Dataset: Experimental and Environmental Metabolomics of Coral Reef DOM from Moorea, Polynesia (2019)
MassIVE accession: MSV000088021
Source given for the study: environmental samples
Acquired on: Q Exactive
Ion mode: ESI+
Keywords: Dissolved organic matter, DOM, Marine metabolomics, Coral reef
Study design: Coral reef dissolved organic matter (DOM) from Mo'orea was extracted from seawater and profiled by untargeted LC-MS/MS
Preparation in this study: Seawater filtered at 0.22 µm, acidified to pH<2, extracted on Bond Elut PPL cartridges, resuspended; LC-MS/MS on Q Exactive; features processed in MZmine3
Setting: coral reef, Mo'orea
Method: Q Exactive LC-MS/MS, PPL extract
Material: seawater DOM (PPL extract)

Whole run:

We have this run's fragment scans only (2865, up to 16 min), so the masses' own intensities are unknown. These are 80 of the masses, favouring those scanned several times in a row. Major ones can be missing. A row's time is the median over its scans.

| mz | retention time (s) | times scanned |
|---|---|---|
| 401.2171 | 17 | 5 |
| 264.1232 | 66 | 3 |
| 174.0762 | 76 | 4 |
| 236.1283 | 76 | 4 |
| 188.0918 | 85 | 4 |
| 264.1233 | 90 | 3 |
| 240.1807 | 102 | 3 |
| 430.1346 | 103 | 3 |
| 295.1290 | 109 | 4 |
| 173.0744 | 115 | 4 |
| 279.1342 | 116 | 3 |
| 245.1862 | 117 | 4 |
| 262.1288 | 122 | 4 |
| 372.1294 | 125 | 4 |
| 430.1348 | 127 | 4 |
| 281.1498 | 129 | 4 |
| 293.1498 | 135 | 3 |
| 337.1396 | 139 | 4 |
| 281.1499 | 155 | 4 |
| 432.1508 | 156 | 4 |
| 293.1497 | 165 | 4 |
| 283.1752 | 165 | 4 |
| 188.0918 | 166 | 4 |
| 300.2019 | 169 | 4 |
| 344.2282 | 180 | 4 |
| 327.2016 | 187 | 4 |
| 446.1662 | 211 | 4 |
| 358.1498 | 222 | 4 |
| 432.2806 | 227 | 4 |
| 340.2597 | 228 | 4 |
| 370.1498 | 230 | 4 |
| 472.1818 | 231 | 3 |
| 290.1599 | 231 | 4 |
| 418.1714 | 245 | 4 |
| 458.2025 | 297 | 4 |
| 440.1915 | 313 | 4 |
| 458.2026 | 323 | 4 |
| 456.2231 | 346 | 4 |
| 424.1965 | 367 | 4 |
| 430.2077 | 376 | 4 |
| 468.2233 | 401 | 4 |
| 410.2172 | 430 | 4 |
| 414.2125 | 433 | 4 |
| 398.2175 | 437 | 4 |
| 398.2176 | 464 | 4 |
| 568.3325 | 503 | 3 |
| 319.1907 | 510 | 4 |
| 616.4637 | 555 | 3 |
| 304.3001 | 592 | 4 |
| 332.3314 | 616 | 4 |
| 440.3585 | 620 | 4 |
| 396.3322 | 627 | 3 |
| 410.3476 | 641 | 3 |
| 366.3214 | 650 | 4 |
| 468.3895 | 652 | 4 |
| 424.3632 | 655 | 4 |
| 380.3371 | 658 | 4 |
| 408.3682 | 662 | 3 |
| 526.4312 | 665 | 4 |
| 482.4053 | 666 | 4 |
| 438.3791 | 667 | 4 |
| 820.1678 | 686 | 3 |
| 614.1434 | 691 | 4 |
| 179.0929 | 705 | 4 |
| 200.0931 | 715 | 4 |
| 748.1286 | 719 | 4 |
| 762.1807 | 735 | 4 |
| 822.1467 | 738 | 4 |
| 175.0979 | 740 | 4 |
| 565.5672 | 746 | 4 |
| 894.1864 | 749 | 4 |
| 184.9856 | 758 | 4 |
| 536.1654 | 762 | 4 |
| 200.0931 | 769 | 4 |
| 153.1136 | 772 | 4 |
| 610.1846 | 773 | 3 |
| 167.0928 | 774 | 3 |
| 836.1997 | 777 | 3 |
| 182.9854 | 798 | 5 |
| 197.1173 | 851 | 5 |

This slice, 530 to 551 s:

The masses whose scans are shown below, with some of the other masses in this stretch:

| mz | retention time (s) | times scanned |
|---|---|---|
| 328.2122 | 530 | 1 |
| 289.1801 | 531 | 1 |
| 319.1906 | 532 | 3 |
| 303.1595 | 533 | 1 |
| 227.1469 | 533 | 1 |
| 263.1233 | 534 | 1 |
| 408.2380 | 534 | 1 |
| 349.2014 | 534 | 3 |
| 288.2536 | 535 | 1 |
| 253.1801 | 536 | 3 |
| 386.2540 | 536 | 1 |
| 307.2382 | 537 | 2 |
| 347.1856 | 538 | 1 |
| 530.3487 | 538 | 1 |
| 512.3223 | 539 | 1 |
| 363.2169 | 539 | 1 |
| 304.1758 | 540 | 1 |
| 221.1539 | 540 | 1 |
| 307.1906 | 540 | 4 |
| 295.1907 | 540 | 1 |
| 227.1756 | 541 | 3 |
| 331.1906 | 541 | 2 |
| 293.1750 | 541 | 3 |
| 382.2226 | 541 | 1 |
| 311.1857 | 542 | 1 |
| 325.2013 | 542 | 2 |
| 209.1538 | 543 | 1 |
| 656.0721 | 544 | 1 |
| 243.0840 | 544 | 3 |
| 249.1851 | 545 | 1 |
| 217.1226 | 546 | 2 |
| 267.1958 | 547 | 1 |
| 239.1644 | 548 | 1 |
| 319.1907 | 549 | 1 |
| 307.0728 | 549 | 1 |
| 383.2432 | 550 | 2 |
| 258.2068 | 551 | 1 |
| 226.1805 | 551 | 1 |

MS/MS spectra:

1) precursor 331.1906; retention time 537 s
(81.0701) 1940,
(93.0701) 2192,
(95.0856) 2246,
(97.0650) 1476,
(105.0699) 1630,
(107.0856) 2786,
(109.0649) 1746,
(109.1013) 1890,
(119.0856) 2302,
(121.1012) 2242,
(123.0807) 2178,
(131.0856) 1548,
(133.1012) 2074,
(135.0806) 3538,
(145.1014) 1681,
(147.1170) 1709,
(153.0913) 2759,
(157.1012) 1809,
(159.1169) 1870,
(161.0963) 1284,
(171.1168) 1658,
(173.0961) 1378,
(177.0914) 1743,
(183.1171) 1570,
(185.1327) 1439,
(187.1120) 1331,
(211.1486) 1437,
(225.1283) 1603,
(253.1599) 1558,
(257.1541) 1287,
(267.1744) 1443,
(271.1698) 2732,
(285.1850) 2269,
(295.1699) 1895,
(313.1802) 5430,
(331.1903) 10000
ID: Composition C20H27O4+; not identified further. (p = 1.00).
Peaks: 81.0701 = C6H9+; 93.0701 = C7H9+; 95.0856 = C7H11+; 97.0650 = C6H9O+; 105.0699 = C8H9+; 107.0856 = C8H11+; 109.0649 = C7H9O+; 109.1013 = C8H13+; 119.0856 = C9H11+; 121.1012 = C9H13+; 123.0807 = C8H11O+; 131.0856 = C10H11+; 133.1012 = C10H13+; 135.0806 = C9H11O+; 145.1014 = C11H13+; 147.1170 = C11H15+; 153.0913 = C9H13O2+; 157.1012 = C12H13+; 159.1169 = C12H15+; 161.0963 = C11H13O+; 171.1168 = C13H15+; 173.0961 = C12H13O+; 177.0914 = C11H13O2+; 183.1171 = C14H15+; 185.1327 = C14H17+; 187.1120 = C13H15O+; 211.1486 = C16H19+; 225.1283 = C16H17O+; 253.1599 = C18H21O+ (loss of C2H6O3); 257.1541 = C17H21O2+ (loss of C3H6O2); 267.1744 = C19H23O+ (loss of CH2O2 + H2O); 271.1698 = C18H23O2+ (loss of C2H4O2); 285.1850 = C19H25O2+ (loss of CH2O2); 295.1699 = C20H23O2+ (loss of 2 H2O); 313.1802 = C20H25O3+ (loss of H2O); 331.1903 = C20H27O4+ precursor

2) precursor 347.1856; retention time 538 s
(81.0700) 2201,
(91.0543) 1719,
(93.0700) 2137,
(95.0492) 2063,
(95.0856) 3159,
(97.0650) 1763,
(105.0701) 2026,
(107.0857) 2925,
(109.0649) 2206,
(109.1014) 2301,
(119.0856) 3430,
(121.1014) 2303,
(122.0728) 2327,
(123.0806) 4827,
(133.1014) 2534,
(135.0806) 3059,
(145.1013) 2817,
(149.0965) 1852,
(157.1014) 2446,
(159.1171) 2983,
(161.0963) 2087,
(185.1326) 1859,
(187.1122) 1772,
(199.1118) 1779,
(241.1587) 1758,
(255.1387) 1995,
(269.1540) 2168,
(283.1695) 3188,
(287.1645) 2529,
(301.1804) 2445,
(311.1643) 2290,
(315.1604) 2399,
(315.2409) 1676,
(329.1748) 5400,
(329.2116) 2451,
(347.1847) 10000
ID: Composition C20H27O5+; not identified further. (p = 1.00).
Peaks: 81.0700 = C6H9+; 91.0543 = C7H7+; 93.0700 = C7H9+; 95.0492 = C6H7O+; 95.0856 = C7H11+; 97.0650 = C6H9O+; 105.0701 = C8H9+; 107.0857 = C8H11+; 109.0649 = C7H9O+; 109.1014 = C8H13+; 119.0856 = C9H11+; 121.1014 = C9H13+; 122.0728 = C8H10O+•; 123.0806 = C8H11O+; 133.1014 = C10H13+; 135.0806 = C9H11O+; 145.1013 = C11H13+; 149.0965 = C10H13O+; 157.1014 = C12H13+; 159.1171 = C12H15+; 161.0963 = C11H13O+; 185.1326 = C14H17+; 187.1122 = C13H15O+; 199.1118 = C14H15O+; 241.1587 = C17H21O+; 255.1387 = C17H19O2+ (loss of C3H8O3); 269.1540 = C18H21O2+ (loss of C2H6O3); 283.1695 = C19H23O2+ (loss of CH2O2 + H2O); 287.1645 = C18H23O3+ (loss of C2H4O2); 301.1804 = C19H25O3+ (loss of CH2O2); 311.1643 = C20H23O3+ (loss of 2 H2O); 315.1604 = C19H23O4+ (loss of CH4O); 329.1748 = C20H25O4+ (loss of H2O); 347.1847 = C20H27O5+ precursor

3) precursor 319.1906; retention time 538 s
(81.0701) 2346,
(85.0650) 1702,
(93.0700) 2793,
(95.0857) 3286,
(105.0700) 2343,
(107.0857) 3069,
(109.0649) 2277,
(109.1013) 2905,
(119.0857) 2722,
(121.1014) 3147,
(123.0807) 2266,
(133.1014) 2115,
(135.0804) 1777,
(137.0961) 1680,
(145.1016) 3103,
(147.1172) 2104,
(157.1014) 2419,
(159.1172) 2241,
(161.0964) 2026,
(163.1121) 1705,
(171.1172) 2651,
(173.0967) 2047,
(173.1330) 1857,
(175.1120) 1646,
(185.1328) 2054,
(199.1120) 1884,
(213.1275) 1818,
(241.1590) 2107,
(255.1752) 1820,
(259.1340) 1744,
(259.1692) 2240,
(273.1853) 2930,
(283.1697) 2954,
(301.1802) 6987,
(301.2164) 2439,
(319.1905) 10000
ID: Composition C19H27O4+; not identified further. (p = 1.00).
Peaks: 81.0701 = C6H9+; 85.0650 = C5H9O+; 93.0700 = C7H9+; 95.0857 = C7H11+; 105.0700 = C8H9+; 107.0857 = C8H11+; 109.0649 = C7H9O+; 109.1013 = C8H13+; 119.0857 = C9H11+; 121.1014 = C9H13+; 123.0807 = C8H11O+; 133.1014 = C10H13+; 135.0804 = C9H11O+; 137.0961 = C9H13O+; 145.1016 = C11H13+; 147.1172 = C11H15+; 157.1014 = C12H13+; 159.1172 = C12H15+; 161.0964 = C11H13O+; 163.1121 = C11H15O+; 171.1172 = C13H15+; 173.0967 = C12H13O+; 173.1330 = C13H17+; 175.1120 = C12H15O+; 185.1328 = C14H17+; 199.1120 = C14H15O+; 213.1275 = C15H17O+; 241.1590 = C17H21O+ (loss of C2H6O3); 255.1752 = C18H23O+ (loss of CH2O2 + H2O); 259.1340 = C16H19O3+ (loss of C3H8O); 259.1692 = C17H23O2+ (loss of C2H4O2); 273.1853 = C18H25O2+ (loss of CH2O2); 283.1697 = C19H23O2+ (loss of 2 H2O); 301.1802 = C19H25O3+ (loss of H2O); 319.1905 = C19H27O4+ precursor

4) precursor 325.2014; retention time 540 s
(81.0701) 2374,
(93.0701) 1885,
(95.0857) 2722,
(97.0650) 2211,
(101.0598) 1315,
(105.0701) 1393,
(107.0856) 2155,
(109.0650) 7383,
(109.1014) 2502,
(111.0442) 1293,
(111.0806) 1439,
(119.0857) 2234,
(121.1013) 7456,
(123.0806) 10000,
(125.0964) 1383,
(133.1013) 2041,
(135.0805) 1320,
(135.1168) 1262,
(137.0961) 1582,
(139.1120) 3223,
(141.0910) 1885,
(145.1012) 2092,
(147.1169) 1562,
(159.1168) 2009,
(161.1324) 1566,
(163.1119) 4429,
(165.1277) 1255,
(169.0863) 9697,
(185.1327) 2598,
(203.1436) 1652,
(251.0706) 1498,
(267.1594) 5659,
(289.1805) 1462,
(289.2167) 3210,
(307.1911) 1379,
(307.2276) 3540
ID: Composition C18H29O5+; not identified further. (p = 0.99).
Peaks: 81.0701 = C6H9+; 93.0701 = C7H9+; 95.0857 = C7H11+; 97.0650 = C6H9O+; 101.0598 = C5H9O2+; 105.0701 = C8H9+; 107.0856 = C8H11+; 109.0650 = C7H9O+; 109.1014 = C8H13+; 111.0442 = C6H7O2+; 111.0806 = C7H11O+; 119.0857 = C9H11+; 121.1013 = C9H13+; 123.0806 = C8H11O+; 125.0964 = C8H13O+; 133.1013 = C10H13+; 135.0805 = C9H11O+; 135.1168 = C10H15+; 137.0961 = C9H13O+; 139.1120 = C9H15O+; 141.0910 = C8H13O2+; 145.1012 = C11H13+; 147.1169 = C11H15+; 159.1168 = C12H15+; 161.1324 = C12H17+; 163.1119 = C11H15O+; 165.1277 = C11H17O+; 169.0863 = C9H13O3+; 203.1436 = C14H19O+; 267.1594 = C15H23O4+ (loss of C3H6O); 289.1805 = C18H25O3+ (loss of 2 H2O); 307.1911 = C18H27O4+ (loss of H2O)

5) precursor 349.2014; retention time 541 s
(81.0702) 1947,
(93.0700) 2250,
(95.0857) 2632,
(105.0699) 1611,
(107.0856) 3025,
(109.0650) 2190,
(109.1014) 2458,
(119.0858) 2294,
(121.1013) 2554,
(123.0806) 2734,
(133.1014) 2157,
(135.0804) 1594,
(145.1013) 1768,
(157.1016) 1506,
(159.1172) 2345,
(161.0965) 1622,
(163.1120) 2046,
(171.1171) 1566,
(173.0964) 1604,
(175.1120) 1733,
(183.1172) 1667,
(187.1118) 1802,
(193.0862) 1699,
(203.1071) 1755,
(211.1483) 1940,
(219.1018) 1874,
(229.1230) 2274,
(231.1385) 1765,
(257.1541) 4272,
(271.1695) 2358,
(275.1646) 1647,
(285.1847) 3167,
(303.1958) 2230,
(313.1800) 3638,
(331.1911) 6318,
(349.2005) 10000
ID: Composition C20H29O5+; not identified further. (p = 1.00).
Peaks: 81.0702 = C6H9+; 93.0700 = C7H9+; 95.0857 = C7H11+; 105.0699 = C8H9+; 107.0856 = C8H11+; 109.0650 = C7H9O+; 109.1014 = C8H13+; 119.0858 = C9H11+; 121.1013 = C9H13+; 123.0806 = C8H11O+; 133.1014 = C10H13+; 135.0804 = C9H11O+; 145.1013 = C11H13+; 157.1016 = C12H13+; 159.1172 = C12H15+; 161.0965 = C11H13O+; 163.1120 = C11H15O+; 171.1171 = C13H15+; 173.0964 = C12H13O+; 175.1120 = C12H15O+; 183.1172 = C14H15+; 187.1118 = C13H15O+; 193.0862 = C11H13O3+; 203.1071 = C13H15O2+; 211.1483 = C16H19+; 219.1018 = C13H15O3+; 229.1230 = C15H17O2+; 231.1385 = C15H19O2+; 257.1541 = C17H21O2+ (loss of C3H8O3); 271.1695 = C18H23O2+ (loss of C2H6O3); 275.1646 = C17H23O3+ (loss of C3H6O2); 285.1847 = C19H25O2+ (loss of CH2O2 + H2O); 303.1958 = C19H27O3+ (loss of CH2O2); 313.1800 = C20H25O3+ (loss of 2 H2O); 331.1911 = C20H27O4+ (loss of H2O); 349.2005 = C20H29O5+ precursor

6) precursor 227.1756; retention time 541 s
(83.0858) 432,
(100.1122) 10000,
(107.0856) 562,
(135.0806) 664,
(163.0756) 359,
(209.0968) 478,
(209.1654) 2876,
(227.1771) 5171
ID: Composition C12H23N2O2+; not identified further. (p = 1.00).
Peaks: 83.0858 = C6H11+; 100.1122 = C6H14N+; 107.0856 = C8H11+; 135.0806 = C9H11O+; 209.1654 = C12H21N2O+ (loss of H2O); 227.1771 = C12H23N2O2+ precursor

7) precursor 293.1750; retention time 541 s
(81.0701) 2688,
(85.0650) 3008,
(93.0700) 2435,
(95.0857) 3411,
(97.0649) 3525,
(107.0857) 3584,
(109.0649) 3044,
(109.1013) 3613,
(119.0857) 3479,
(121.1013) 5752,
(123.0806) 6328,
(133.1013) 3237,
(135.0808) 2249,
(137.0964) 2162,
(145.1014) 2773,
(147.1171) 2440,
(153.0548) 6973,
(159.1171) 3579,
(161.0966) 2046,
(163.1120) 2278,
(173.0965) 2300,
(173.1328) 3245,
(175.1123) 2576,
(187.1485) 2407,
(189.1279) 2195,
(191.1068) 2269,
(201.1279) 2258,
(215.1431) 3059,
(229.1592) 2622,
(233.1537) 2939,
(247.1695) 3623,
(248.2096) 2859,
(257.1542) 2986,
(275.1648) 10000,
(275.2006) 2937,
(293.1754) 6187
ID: Composition C17H25O4+; not identified further. (p = 1.00).
Peaks: 81.0701 = C6H9+; 85.0650 = C5H9O+; 93.0700 = C7H9+; 95.0857 = C7H11+; 97.0649 = C6H9O+; 107.0857 = C8H11+; 109.0649 = C7H9O+; 109.1013 = C8H13+; 119.0857 = C9H11+; 121.1013 = C9H13+; 123.0806 = C8H11O+; 133.1013 = C10H13+; 135.0808 = C9H11O+; 137.0964 = C9H13O+; 145.1014 = C11H13+; 147.1171 = C11H15+; 153.0548 = C8H9O3+; 159.1171 = C12H15+; 161.0966 = C11H13O+; 163.1120 = C11H15O+; 173.0965 = C12H13O+; 173.1328 = C13H17+; 175.1123 = C12H15O+; 187.1485 = C14H19+; 189.1279 = C13H17O+; 191.1068 = C12H15O2+; 201.1279 = C14H17O+ (loss of C3H8O3); 215.1431 = C15H19O+ (loss of C2H6O3); 229.1592 = C16H21O+ (loss of CH2O2 + H2O); 233.1537 = C15H21O2+ (loss of C2H4O2); 247.1695 = C16H23O2+ (loss of CH2O2); 257.1542 = C17H21O2+ (loss of 2 H2O); 275.1648 = C17H23O3+ (loss of H2O); 293.1754 = C17H25O4+ precursor

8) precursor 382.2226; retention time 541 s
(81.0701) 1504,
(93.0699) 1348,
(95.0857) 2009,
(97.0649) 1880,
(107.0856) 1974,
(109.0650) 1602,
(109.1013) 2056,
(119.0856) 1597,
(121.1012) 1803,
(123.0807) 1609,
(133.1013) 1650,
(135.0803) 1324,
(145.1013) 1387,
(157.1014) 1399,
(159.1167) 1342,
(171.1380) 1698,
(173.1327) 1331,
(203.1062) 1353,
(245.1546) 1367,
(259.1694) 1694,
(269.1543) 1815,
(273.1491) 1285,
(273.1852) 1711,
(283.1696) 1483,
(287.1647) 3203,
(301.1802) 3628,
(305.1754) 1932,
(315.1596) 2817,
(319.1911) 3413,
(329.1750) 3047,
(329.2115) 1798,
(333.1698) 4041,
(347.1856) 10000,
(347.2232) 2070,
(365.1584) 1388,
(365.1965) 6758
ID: C20H32NO6+; most likely C20H28O6 as [M+NH4]+. No structure assigned. (p = 0.96).
Peaks: 81.0701 = C6H9+; 93.0699 = C7H9+; 95.0857 = C7H11+; 97.0649 = C6H9O+; 107.0856 = C8H11+; 109.0650 = C7H9O+; 109.1013 = C8H13+; 119.0856 = C9H11+; 121.1012 = C9H13+; 123.0807 = C8H11O+; 133.1013 = C10H13+; 135.0803 = C9H11O+; 145.1013 = C11H13+; 157.1014 = C12H13+; 159.1167 = C12H15+; 171.1380 = C10H19O2+; 173.1327 = C13H17+; 203.1062 = C13H15O2+; 245.1546 = C16H21O2+; 259.1694 = C17H23O2+; 269.1543 = C18H21O2+; 273.1491 = C17H21O3+; 273.1852 = C18H25O2+; 283.1696 = C19H23O2+; 287.1647 = C18H23O3+; 301.1802 = C19H25O3+; 305.1754 = C18H25O4+ (loss of C2H7NO2); 315.1596 = C19H23O4+; 319.1911 = C19H27O4+ (loss of CH5NO2); 329.1750 = C20H25O4+ (loss of 2 H2O + NH3); 333.1698 = C19H25O5+; 347.1856 = C20H27O5+ (loss of H2O + NH3); 365.1965 = C20H29O6+ (loss of NH3)

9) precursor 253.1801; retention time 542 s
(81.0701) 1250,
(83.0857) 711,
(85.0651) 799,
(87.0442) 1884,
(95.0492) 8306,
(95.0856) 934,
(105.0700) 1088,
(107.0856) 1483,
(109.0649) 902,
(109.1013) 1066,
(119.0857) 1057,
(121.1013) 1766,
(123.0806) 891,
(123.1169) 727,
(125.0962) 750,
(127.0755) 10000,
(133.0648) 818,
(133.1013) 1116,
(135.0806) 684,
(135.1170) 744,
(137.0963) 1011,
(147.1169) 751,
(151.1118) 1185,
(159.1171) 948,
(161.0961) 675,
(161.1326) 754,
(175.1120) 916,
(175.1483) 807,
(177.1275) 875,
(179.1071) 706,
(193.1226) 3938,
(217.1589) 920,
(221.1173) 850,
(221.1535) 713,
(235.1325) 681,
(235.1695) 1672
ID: C15H25O3+; most likely C15H24O3 as [M+H]+. No structure assigned. (p = 0.86).
Peaks: 81.0701 = C6H9+; 83.0857 = C6H11+; 85.0651 = C5H9O+; 87.0442 = C4H7O2+; 95.0492 = C6H7O+; 95.0856 = C7H11+; 105.0700 = C8H9+; 107.0856 = C8H11+; 109.0649 = C7H9O+; 109.1013 = C8H13+; 119.0857 = C9H11+; 121.1013 = C9H13+; 123.0806 = C8H11O+; 123.1169 = C9H15+; 125.0962 = C8H13O+; 127.0755 = C7H11O2+; 133.0648 = C9H9O+; 133.1013 = C10H13+; 135.0806 = C9H11O+; 135.1170 = C10H15+; 137.0963 = C9H13O+; 147.1169 = C11H15+; 151.1118 = C10H15O+; 159.1171 = C12H15+; 161.1326 = C12H17+ (loss of C3H8O3); 175.1120 = C12H15O+; 175.1483 = C13H19+ (loss of C2H6O3); 177.1275 = C12H17O+ (loss of C3H8O2); 179.1071 = C11H15O2+ (loss of C4H10O); 193.1226 = C12H17O2+ (loss of C3H8O); 217.1589 = C15H21O+ (loss of 2 H2O); 221.1535 = C14H21O2+ (loss of CH4O); 235.1695 = C15H23O2+ (loss of H2O)

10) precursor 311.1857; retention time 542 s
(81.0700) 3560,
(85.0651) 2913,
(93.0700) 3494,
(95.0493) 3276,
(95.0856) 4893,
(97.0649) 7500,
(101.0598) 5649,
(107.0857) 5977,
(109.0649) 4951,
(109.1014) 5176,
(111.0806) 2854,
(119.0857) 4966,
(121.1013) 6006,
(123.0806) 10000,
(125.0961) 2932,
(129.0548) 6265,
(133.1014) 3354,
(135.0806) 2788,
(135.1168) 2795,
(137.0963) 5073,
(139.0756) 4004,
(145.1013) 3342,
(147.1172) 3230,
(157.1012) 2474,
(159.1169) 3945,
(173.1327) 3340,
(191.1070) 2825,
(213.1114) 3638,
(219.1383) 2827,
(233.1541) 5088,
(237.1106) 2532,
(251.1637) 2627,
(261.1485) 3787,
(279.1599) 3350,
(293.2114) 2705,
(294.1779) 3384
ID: Composition C17H27O5+; not identified further. (p = 0.99).
Peaks: 81.0700 = C6H9+; 85.0651 = C5H9O+; 93.0700 = C7H9+; 95.0493 = C6H7O+; 95.0856 = C7H11+; 97.0649 = C6H9O+; 101.0598 = C5H9O2+; 107.0857 = C8H11+; 109.0649 = C7H9O+; 109.1014 = C8H13+; 111.0806 = C7H11O+; 119.0857 = C9H11+; 121.1013 = C9H13+; 123.0806 = C8H11O+; 125.0961 = C8H13O+; 129.0548 = C6H9O3+; 133.1014 = C10H13+; 135.0806 = C9H11O+; 135.1168 = C10H15+; 137.0963 = C9H13O+; 139.0756 = C8H11O2+; 145.1013 = C11H13+; 147.1172 = C11H15+; 157.1012 = C12H13+; 159.1169 = C12H15+; 173.1327 = C13H17+; 191.1070 = C12H15O2+; 213.1114 = C11H17O4+ (loss of C6H10O); 219.1383 = C14H19O2+ (loss of C3H8O3); 233.1541 = C15H21O2+ (loss of C2H6O3); 251.1637 = C15H23O3+ (loss of C2H4O2); 261.1485 = C16H21O3+; 279.1599 = C16H23O4+ (loss of CH4O)

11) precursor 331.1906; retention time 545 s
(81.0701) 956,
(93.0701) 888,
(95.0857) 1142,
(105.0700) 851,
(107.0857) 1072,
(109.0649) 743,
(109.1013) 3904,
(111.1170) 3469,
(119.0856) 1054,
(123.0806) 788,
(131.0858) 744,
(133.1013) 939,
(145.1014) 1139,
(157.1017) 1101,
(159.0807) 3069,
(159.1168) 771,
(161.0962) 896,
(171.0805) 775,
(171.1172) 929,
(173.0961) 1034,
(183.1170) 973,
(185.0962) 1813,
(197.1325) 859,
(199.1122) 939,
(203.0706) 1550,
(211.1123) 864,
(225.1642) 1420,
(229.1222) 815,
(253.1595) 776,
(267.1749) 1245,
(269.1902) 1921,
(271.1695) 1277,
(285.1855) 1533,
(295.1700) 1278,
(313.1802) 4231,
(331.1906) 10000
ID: Composition C20H27O4+; not identified further. (p = 1.00).
Peaks: 81.0701 = C6H9+; 93.0701 = C7H9+; 95.0857 = C7H11+; 105.0700 = C8H9+; 107.0857 = C8H11+; 109.0649 = C7H9O+; 109.1013 = C8H13+; 111.1170 = C8H15+; 119.0856 = C9H11+; 123.0806 = C8H11O+; 131.0858 = C10H11+; 133.1013 = C10H13+; 145.1014 = C11H13+; 157.1017 = C12H13+; 159.0807 = C11H11O+; 159.1168 = C12H15+; 161.0962 = C11H13O+; 171.0805 = C12H11O+; 171.1172 = C13H15+; 173.0961 = C12H13O+; 183.1170 = C14H15+; 185.0962 = C13H13O+; 197.1325 = C15H17+; 199.1122 = C14H15O+; 203.0706 = C12H11O3+; 211.1123 = C15H15O+; 225.1642 = C17H21+; 229.1222 = C15H17O2+; 253.1595 = C18H21O+ (loss of C2H6O3); 267.1749 = C19H23O+ (loss of CH2O2 + H2O); 269.1902 = C19H25O+ (loss of CH2O3); 271.1695 = C18H23O2+ (loss of C2H4O2); 285.1855 = C19H25O2+ (loss of CH2O2); 295.1700 = C20H23O2+ (loss of 2 H2O); 313.1802 = C20H25O3+ (loss of H2O); 331.1906 = C20H27O4+ precursor

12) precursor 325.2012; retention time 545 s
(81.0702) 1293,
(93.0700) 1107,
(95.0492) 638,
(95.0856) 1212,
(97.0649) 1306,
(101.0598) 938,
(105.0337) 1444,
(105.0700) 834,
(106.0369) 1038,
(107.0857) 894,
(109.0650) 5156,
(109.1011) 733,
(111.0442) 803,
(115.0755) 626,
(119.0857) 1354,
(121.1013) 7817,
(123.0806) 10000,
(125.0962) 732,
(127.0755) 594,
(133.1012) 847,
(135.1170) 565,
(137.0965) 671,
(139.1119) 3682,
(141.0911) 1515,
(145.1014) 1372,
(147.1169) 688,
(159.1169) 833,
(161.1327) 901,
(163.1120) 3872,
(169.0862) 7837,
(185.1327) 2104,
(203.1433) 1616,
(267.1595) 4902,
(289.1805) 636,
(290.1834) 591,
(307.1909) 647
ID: Composition C18H29O5+; not identified further. (p = 0.99).
Peaks: 81.0702 = C6H9+; 93.0700 = C7H9+; 95.0492 = C6H7O+; 95.0856 = C7H11+; 97.0649 = C6H9O+; 101.0598 = C5H9O2+; 105.0337 = C7H5O+; 105.0700 = C8H9+; 107.0857 = C8H11+; 109.0650 = C7H9O+; 109.1011 = C8H13+; 111.0442 = C6H7O2+; 115.0755 = C6H11O2+; 119.0857 = C9H11+; 121.1013 = C9H13+; 123.0806 = C8H11O+; 125.0962 = C8H13O+; 127.0755 = C7H11O2+; 133.1012 = C10H13+; 135.1170 = C10H15+; 137.0965 = C9H13O+; 139.1119 = C9H15O+; 141.0911 = C8H13O2+; 145.1014 = C11H13+; 147.1169 = C11H15+; 159.1169 = C12H15+; 161.1327 = C12H17+; 163.1120 = C11H15O+; 169.0862 = C9H13O3+; 203.1433 = C14H19O+; 267.1595 = C15H23O4+ (loss of C3H6O); 289.1805 = C18H25O3+ (loss of 2 H2O); 307.1909 = C18H27O4+ (loss of H2O)

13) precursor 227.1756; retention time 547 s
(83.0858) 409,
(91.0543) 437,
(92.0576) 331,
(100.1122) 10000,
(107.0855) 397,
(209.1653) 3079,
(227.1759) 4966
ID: Composition C12H23N2O2+; not identified further. (p = 1.00).
Peaks: 83.0858 = C6H11+; 91.0543 = C7H7+; 100.1122 = C6H14N+; 209.1653 = C12H21N2O+ (loss of H2O); 227.1759 = C12H23N2O2+ precursor

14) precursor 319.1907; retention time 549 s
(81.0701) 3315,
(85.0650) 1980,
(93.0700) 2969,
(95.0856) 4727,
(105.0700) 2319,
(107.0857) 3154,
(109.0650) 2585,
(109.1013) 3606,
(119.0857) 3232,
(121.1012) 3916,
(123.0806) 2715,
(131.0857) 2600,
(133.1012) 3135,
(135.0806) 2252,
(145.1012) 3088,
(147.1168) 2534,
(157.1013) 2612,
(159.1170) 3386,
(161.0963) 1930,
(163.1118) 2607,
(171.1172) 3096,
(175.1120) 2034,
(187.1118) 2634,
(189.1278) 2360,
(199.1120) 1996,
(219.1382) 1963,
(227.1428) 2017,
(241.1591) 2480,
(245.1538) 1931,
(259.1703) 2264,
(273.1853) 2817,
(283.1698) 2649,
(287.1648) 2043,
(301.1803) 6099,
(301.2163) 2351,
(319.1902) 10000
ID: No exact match. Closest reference: 3,8,12,16-tetramethyl-7,18-dioxatricyclo[13.3.0.06,8]octadeca-2,11,15-trien-17-one, CC1=CCCC2(C)OC2CCC(C)=CC2OC(=O)C(C)=C2CC1 ([M+H]+ 317.2111), shifted by +1.9793 (+O -CH2). Likely C19H26O4, observed as [M+H]+. The formula is firmer than the structure.
Peaks: 81.0701 = C6H9+; 85.0650 = C5H9O+; 93.0700 = C7H9+; 95.0856 = C7H11+; 105.0700 = C8H9+; 107.0857 = C8H11+; 109.0650 = C7H9O+; 109.1013 = C8H13+; 119.0857 = C9H11+; 121.1012 = C9H13+; 123.0806 = C8H11O+; 131.0857 = C10H11+; 133.1012 = C10H13+; 135.0806 = C9H11O+; 145.1012 = C11H13+; 147.1168 = C11H15+; 157.1013 = C12H13+; 159.1170 = C12H15+; 161.0963 = C11H13O+; 171.1172 = C13H15+; 175.1120 = C12H15O+; 187.1118 = C13H15O+; 189.1278 = C13H17O+; 199.1120 = C14H15O+; 241.1591 = C17H21O+ (loss of C2H6O3); 259.1703 = C17H23O2+ (loss of C2H4O2); 273.1853 = C18H25O2+ (loss of CH2O2); 283.1698 = C19H23O2+ (loss of 2 H2O); 301.1803 = C19H25O3+ (loss of H2O); 319.1902 = C19H27O4+ precursor

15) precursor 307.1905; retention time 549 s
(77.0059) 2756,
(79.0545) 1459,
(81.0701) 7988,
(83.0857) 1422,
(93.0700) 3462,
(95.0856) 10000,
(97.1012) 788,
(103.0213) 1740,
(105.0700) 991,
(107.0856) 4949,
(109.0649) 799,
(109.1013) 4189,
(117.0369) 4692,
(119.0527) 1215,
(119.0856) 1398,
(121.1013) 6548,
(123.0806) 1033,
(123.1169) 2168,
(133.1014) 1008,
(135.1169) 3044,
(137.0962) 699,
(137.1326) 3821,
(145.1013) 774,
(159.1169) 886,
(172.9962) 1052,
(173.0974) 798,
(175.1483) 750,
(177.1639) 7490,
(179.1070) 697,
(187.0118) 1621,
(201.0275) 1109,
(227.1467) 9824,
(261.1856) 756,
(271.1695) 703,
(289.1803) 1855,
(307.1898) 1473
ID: Composition C18H27O4+; not identified further. (p = 1.00).
Peaks: 79.0545 = C6H7+; 81.0701 = C6H9+; 83.0857 = C6H11+; 93.0700 = C7H9+; 95.0856 = C7H11+; 97.1012 = C7H13+; 105.0700 = C8H9+; 107.0856 = C8H11+; 109.0649 = C7H9O+; 109.1013 = C8H13+; 119.0856 = C9H11+; 121.1013 = C9H13+; 123.0806 = C8H11O+; 123.1169 = C9H15+; 133.1014 = C10H13+; 135.1169 = C10H15+; 137.0962 = C9H13O+; 137.1326 = C10H17+; 145.1013 = C11H13+; 159.1169 = C12H15+; 175.1483 = C13H19+; 177.1639 = C13H21+; 179.1070 = C11H15O2+; 261.1856 = C17H25O2+ (loss of CH2O2); 271.1695 = C18H23O2+ (loss of 2 H2O); 289.1803 = C18H25O3+ (loss of H2O); 307.1898 = C18H27O4+ precursor

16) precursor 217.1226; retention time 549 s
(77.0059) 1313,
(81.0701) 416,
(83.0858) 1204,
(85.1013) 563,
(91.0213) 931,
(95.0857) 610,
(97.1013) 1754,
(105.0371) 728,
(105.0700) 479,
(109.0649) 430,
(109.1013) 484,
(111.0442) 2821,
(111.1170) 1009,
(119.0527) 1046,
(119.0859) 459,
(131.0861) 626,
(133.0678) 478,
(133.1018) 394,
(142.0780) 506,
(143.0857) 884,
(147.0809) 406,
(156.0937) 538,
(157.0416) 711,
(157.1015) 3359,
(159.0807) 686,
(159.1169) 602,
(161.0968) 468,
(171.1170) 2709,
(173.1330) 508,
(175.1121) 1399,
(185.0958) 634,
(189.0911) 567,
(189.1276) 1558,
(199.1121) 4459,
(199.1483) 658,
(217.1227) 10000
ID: Composition C14H17O2+; not identified further. (p = 0.99).
Peaks: 81.0701 = C6H9+; 83.0858 = C6H11+; 85.1013 = C6H13+; 95.0857 = C7H11+; 97.1013 = C7H13+; 105.0700 = C8H9+; 109.0649 = C7H9O+; 109.1013 = C8H13+; 111.0442 = C6H7O2+; 119.0859 = C9H11+ (loss of C5H6O2); 131.0861 = C10H11+ (loss of C4H6O2); 133.1018 = C10H13+ (loss of C4H4O2); 142.0780 = C11H10+•; 143.0857 = C11H11+ (loss of C3H6O2); 147.0809 = C10H11O+ (loss of C4H6O); 156.0937 = C12H12+•; 157.1015 = C12H13+ (loss of C2H4O2); 159.0807 = C11H11O+ (loss of C3H6O); 159.1169 = C12H15+ (loss of C2H2O2); 161.0968 = C11H13O+ (loss of C3H4O); 171.1170 = C13H15+ (loss of CH2O2); 173.1330 = C13H17+ (loss of CO2); 175.1121 = C12H15O+ (loss of C2H2O); 185.0958 = C13H13O+ (loss of CH4O); 189.0911 = C12H13O2+ (loss of C2H4); 189.1276 = C13H17O+ (loss of CO); 199.1121 = C14H15O+ (loss of H2O); 217.1227 = C14H17O2+ precursor

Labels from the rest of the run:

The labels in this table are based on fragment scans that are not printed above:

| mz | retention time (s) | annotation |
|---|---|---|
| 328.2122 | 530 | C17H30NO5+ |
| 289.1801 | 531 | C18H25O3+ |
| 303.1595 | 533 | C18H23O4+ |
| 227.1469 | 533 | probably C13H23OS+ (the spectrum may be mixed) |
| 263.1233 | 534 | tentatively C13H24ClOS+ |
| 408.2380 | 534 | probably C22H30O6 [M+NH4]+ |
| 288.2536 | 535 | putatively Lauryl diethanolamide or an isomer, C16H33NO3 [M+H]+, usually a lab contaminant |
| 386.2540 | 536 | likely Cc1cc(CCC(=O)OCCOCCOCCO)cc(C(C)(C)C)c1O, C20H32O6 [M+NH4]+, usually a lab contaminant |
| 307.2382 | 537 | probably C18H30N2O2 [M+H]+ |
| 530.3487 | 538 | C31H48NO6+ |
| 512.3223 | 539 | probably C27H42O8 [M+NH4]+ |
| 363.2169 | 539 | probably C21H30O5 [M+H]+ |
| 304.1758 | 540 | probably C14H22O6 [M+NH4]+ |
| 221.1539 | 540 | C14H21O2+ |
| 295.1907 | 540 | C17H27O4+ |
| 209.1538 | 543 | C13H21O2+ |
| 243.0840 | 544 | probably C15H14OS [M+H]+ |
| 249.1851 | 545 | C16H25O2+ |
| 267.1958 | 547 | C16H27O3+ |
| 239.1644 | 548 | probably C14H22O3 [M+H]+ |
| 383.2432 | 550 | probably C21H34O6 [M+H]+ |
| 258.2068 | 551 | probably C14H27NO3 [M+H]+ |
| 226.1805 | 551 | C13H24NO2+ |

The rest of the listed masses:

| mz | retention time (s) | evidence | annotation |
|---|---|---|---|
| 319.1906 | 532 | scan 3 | C19H27O4+ |
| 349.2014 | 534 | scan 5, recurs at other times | C20H29O5+ (perhaps background, or a peak's tail) |
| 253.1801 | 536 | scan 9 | probably C15H24O3 [M+H]+ |
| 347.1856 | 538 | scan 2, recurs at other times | C20H27O5+ (perhaps background, or a peak's tail) |
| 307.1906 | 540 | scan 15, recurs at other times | C18H27O4+ (perhaps background, or a peak's tail) |
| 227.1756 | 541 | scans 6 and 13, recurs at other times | C12H23N2O2+ (perhaps background, or a peak's tail) |
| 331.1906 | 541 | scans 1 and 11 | C20H27O4+ |
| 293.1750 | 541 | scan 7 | C17H25O4+ |
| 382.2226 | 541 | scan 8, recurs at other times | probably C20H28O6 [M+NH4]+ (perhaps background, or a peak's tail) |
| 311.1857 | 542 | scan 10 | C17H27O5+ |
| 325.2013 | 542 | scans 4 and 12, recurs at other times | C18H29O5+ (perhaps background, or a peak's tail) |
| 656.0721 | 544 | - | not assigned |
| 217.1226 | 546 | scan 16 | C14H17O2+ |
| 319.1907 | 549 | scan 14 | probably C19H26O4 [M+H]+ |
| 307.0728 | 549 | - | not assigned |